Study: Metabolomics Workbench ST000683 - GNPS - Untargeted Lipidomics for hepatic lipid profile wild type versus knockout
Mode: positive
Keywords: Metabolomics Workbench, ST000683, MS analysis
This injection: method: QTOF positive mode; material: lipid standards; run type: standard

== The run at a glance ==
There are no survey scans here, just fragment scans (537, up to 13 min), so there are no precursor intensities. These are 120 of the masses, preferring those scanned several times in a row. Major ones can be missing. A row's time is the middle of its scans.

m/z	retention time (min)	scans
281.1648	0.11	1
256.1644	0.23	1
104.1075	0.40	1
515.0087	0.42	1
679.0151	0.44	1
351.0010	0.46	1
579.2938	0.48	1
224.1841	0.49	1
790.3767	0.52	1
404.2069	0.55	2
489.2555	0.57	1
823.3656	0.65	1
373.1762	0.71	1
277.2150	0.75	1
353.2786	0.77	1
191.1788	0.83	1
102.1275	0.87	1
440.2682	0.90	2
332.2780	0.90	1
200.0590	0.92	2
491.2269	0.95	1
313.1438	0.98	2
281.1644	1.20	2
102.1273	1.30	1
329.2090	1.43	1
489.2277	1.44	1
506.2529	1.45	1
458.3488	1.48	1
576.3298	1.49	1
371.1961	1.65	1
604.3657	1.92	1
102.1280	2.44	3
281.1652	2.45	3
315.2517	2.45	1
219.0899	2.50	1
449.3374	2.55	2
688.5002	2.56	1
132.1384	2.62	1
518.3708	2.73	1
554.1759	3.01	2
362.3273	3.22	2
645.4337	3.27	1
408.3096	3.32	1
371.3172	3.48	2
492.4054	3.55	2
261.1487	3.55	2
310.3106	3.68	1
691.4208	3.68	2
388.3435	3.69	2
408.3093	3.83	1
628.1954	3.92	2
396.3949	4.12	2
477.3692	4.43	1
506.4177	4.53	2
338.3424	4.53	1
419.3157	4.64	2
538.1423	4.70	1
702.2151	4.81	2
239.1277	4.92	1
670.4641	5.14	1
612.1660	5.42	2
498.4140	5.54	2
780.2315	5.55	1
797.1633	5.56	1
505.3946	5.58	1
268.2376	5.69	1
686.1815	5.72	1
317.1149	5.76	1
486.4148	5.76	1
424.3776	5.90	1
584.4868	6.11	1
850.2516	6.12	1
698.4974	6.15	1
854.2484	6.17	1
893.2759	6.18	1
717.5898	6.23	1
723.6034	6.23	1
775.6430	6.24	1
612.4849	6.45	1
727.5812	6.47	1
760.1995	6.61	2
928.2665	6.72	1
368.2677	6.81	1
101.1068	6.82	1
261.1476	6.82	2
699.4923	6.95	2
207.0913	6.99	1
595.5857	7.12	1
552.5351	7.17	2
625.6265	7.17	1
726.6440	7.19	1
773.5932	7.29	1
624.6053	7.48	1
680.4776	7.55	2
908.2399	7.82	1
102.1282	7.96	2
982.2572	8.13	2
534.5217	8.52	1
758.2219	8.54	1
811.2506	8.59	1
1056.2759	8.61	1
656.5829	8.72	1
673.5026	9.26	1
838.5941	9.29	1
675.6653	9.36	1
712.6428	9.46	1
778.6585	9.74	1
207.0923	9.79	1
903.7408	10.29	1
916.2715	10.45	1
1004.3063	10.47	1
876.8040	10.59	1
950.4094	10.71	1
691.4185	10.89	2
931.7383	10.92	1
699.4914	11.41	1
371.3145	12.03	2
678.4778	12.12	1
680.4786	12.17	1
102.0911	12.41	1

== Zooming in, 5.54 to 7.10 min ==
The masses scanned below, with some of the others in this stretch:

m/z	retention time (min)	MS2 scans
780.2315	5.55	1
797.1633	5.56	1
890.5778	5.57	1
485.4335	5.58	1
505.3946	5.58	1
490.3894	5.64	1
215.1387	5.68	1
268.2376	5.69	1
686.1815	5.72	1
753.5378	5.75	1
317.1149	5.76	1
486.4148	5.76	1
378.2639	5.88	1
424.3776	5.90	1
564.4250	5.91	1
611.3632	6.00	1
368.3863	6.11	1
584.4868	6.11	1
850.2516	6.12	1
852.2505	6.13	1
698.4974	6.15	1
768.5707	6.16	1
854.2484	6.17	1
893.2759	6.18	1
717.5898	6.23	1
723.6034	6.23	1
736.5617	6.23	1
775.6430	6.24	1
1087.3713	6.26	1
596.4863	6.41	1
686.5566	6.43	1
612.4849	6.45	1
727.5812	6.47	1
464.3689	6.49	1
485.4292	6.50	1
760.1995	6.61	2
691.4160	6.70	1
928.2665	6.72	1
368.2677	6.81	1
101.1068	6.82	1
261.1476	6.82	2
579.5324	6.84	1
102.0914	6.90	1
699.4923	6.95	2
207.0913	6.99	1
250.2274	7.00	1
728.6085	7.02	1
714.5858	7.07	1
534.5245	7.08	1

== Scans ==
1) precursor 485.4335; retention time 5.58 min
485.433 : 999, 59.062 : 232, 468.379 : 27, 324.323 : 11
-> Best ion formula, uncertain: C28H57N2O4+. This ion alone may not settle the call.

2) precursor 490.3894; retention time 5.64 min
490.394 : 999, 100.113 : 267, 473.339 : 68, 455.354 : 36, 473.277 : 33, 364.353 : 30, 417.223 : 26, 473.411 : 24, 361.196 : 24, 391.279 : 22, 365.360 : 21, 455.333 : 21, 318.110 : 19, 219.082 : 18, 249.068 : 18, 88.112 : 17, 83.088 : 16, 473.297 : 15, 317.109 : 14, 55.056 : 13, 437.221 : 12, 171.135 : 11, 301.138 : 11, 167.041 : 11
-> Best ion formula, uncertain: C30H52NO4+. (p = 0.66).
Fragment ions: 88.112 = C5H14N+ | 100.113 = C6H14N+ | 455.354 = C30H47O3+ loss of H2O + NH3 | 490.394 = precursor

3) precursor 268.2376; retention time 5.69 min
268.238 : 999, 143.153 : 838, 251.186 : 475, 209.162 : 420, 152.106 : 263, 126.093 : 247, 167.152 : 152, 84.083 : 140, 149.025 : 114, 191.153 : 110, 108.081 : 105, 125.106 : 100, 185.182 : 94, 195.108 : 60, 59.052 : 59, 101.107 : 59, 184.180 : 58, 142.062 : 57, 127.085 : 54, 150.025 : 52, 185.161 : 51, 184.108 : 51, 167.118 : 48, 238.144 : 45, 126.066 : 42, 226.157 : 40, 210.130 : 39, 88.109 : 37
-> Fragments with one fitting formula: 143.153 C8H19N2+, 126.093 C7H12NO+, 108.081 C7H10N+, 101.107 C5H13N2+. No formula scored well. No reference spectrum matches.

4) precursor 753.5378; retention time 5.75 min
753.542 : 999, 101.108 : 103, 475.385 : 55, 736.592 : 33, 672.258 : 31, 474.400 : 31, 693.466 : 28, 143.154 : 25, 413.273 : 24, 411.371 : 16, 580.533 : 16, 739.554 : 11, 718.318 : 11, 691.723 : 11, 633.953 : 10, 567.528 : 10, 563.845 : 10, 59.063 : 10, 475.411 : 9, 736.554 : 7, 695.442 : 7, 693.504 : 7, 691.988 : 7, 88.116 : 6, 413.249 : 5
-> Fragments with one fitting formula: 143.154 C8H19N2+, 101.108 C5H13N2+. No formula scored well. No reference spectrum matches.

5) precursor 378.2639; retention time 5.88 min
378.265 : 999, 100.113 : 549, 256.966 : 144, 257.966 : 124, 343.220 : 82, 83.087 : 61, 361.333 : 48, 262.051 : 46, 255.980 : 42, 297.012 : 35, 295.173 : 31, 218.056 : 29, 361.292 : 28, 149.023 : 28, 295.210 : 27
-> Ion C22H36NO4+, likely [M+H]+ of C22H35NO4; structure open. (p = 0.80). Class: Benzene and substituted derivatives.
Fragment ions: 100.113 = C6H14N+ | 149.023 = C8H5O3+ | 378.265 = precursor
Chance of each structure for C22H35NO4 [M+H]+: CCCCCCCCOC(=O)c1ccccc1C(=O)OCCN(CC)CC: 0.16 | none of these: 0.84

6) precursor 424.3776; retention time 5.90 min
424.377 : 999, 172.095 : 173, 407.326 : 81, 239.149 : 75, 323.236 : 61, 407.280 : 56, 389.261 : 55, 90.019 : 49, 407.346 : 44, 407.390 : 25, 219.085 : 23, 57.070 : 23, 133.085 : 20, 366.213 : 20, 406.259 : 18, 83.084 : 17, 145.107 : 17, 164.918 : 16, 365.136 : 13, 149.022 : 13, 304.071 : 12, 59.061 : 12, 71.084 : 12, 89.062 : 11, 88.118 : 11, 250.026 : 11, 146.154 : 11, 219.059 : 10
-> Fragments with one fitting formula: 146.154 C8H20NO+, 83.084 C6H11+, 71.084 C5H11+, 59.061 C2H7N2+, 57.070 C4H9+. No formula scored well. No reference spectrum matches.

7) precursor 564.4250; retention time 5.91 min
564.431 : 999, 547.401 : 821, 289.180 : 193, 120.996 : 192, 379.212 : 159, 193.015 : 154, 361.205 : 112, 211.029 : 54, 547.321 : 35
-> Tentatively Propanoic acid, 3,3'-sulfonylbis-, didodecyl ester, CCCCCCCCCCCCOC(=O)CCS(=O)(=O)CCC(=O)OCCCCCCCCCCCC or a related isomer (C30H58O6S, [M+NH4]+). (p = 0.61).
Fragment ions: 120.996 = C3H5O3S+ | 193.015 = C6H9O5S+ | 379.212 = C18H35O6S+ loss of C12H27N | 547.401 = C30H59O6S+ loss of NH3 | 564.431 = precursor

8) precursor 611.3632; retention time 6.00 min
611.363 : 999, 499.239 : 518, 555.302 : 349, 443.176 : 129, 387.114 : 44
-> Best ion formula, uncertain: C40H52O3P+. (p = 0.66). Class: Benzene and substituted derivatives.
Fragment ions: 387.114 = C24H20O3P+ | 443.176 = C28H28O3P+ loss of C12H24 | 499.239 = C32H36O3P+ loss of C8H16 | 555.302 = C36H44O3P+ loss of C4H8 | 611.363 = precursor
Chance of each structure for C40H51O3P [M+H]+: CC(C)(C)c1ccc(OP(Oc2ccc(-c3ccccc3)cc2)Oc2ccc(C(C)(C)C)cc2C(C)(C)C)c(C(C)(C)C)c1 (in silico): 0.10 | none of these: 0.90

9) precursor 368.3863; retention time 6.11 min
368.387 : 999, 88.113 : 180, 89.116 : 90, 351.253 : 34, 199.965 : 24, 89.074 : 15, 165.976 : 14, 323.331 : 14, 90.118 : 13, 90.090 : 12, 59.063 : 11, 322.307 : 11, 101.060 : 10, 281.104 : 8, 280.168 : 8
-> Fragments with one fitting formula: 90.090 C4H12NO+, 88.113 C5H14N+. No formula scored well. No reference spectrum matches.

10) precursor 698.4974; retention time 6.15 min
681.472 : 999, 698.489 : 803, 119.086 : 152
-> Neutral losses: NH3 to 681.472. Formula candidates: C42H68NO7+ 0.53; C46H68NO2S+ 0.09. If C42H68NO7+: fragments: 681.472 C42H65O7+, 119.086 C9H11+. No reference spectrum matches.

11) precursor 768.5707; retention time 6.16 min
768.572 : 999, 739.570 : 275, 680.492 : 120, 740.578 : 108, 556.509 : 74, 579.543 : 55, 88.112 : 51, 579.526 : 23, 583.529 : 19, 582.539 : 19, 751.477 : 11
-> Neutral losses: CO to 740.578. Fragments with one fitting formula: 88.112 C5H14N+. No formula scored well. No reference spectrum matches.

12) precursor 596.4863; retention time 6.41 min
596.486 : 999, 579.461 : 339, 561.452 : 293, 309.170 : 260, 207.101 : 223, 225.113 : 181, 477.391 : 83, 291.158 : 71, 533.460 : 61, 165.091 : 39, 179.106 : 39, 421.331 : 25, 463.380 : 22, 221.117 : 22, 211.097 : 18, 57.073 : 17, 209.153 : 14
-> Best ion formula, uncertain: C35H66NO6+. (p = 0.66).
Fragment ions: 165.091 = C10H13O2+ | 179.106 = C11H15O2+ | 207.101 = C12H15O3+ | 209.153 = C13H21O2+ | 211.097 = C11H15O4+ | 221.117 = C13H17O3+ | 225.113 = C12H17O4+ | 291.158 = C17H23O4+ | 309.170 = C17H25O5+ | 421.331 = C26H45O4+ loss of C9H21NO2 | 463.380 = C29H51O4+ loss of C6H15NO2 | 477.391 = C30H53O4+ loss of C5H13NO2 | 533.460 = C34H61O4+ loss of CH5NO2 | 561.452 = C35H61O5+ loss of H2O + NH3 | 579.461 = C35H63O6+ loss of NH3 | 596.486 = precursor

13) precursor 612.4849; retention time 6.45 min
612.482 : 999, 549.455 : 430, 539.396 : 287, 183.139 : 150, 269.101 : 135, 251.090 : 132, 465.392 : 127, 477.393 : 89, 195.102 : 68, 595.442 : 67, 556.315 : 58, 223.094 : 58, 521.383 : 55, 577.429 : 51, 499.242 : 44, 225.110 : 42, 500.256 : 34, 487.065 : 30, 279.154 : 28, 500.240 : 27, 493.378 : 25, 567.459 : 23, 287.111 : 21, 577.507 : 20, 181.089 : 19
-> Formula candidates: C35H66NO7+ 0.33. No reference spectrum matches.

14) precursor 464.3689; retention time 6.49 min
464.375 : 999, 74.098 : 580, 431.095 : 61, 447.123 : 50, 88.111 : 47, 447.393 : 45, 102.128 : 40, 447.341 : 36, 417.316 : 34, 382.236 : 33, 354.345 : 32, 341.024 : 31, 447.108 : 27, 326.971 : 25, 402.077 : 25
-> Fragments with one fitting formula: 102.128 C6H16N+, 88.111 C5H14N+, 74.098 C4H12N+. Formula candidates: C27H50N3OS+ 0.10. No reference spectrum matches.

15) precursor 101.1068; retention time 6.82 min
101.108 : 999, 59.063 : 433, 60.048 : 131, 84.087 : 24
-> Ion C5H13N2+, likely [M+H]+ of C5H12N2; structure open.

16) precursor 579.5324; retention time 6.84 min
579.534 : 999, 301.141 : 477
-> Formula candidates: C37H71O4+ 0.54. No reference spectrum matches.

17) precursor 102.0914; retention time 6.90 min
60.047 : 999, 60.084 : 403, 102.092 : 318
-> Best ion formula, uncertain: C5H12NO+.

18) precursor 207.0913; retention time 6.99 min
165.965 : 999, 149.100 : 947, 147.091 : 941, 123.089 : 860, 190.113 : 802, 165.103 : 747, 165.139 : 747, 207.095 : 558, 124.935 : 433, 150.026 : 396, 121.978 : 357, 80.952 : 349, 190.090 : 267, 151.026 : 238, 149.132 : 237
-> No formula scored well. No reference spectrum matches.

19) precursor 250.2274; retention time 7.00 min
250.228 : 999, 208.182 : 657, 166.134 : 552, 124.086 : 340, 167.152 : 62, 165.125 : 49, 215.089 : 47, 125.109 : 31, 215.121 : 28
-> Ion C15H28N3+, likely [M+H]+ of C15H27N3; structure open. (p = 0.86).
Fragment ions: 124.086 = C6H10N3+ loss of C9H18 | 166.134 = C9H16N3+ loss of C6H12 | 208.182 = C12H22N3+ loss of C3H6 | 250.228 = precursor

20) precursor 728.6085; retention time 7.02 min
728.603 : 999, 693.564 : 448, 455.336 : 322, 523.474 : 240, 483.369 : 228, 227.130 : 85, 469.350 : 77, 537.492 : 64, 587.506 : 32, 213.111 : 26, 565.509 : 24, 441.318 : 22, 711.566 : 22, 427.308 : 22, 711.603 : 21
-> Best ion formula, uncertain: C42H82NO8+.
Fragment ions: 213.111 = C11H17O4+ | 427.308 = C24H43O6+ | 441.318 = C25H45O6+ | 455.336 = C26H47O6+ | 469.350 = C27H49O6+ | 483.369 = C28H51O6+ | 523.474 = C33H63O4+ | 537.492 = C34H65O4+ loss of C8H17NO4 | 693.564 = C42H77O7+ loss of H2O + NH3 | 728.603 = precursor

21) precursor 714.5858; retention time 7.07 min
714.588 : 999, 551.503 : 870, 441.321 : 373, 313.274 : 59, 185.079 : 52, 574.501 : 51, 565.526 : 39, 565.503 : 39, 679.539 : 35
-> Ion C41H80NO8+, likely [M+NH4]+ of C41H76O8; structure open. (p = 0.95). Class: Glycerolipids.
Fragment ions: 313.274 = C19H37O3+ | 441.321 = C25H45O6+ | 551.503 = C35H67O4+ loss of C6H13NO4 | 574.501 = C33H68NO6+ loss of C8H12O2 | 714.588 = precursor

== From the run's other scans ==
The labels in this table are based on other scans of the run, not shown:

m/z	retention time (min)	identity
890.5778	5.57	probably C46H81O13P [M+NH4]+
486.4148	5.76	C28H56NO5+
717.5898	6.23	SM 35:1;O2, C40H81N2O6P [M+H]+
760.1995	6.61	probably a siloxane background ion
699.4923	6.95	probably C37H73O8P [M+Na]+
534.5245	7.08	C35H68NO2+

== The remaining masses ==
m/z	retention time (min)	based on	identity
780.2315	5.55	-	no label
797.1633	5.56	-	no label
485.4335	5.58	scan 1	tentatively C28H57N2O4+
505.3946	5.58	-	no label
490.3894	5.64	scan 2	tentatively C30H52NO4+
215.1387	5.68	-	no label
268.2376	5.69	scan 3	no label
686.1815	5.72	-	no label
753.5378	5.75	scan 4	no label
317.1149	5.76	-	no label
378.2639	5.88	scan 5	probably C22H35NO4 [M+H]+
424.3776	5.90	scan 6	no label
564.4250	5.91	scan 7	tentatively Propanoic acid, 3,3'-sulfonylbis-, didodecyl ester or an isomer, C30H58O6S [M+NH4]+, usually a lab contaminant
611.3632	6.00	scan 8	tentatively C40H52O3P+
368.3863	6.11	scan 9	no label
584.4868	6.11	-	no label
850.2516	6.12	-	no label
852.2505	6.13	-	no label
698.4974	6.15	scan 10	no label
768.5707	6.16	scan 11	no label
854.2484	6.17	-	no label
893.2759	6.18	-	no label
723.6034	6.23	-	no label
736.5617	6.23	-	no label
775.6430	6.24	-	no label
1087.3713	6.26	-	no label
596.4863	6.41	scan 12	tentatively C35H66NO6+
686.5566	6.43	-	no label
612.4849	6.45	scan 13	no label
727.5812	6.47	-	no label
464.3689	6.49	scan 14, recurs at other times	no label (perhaps background, or a peak's tail)
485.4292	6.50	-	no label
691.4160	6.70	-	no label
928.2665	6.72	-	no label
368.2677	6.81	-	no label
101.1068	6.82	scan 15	probably C5H12N2 [M+H]+
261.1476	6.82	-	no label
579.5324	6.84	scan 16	no label
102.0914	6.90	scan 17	tentatively C5H12NO+
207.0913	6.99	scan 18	no label
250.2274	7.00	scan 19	probably C15H27N3 [M+H]+
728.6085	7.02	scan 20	tentatively C42H82NO8+
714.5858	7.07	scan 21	probably C41H76O8 [M+NH4]+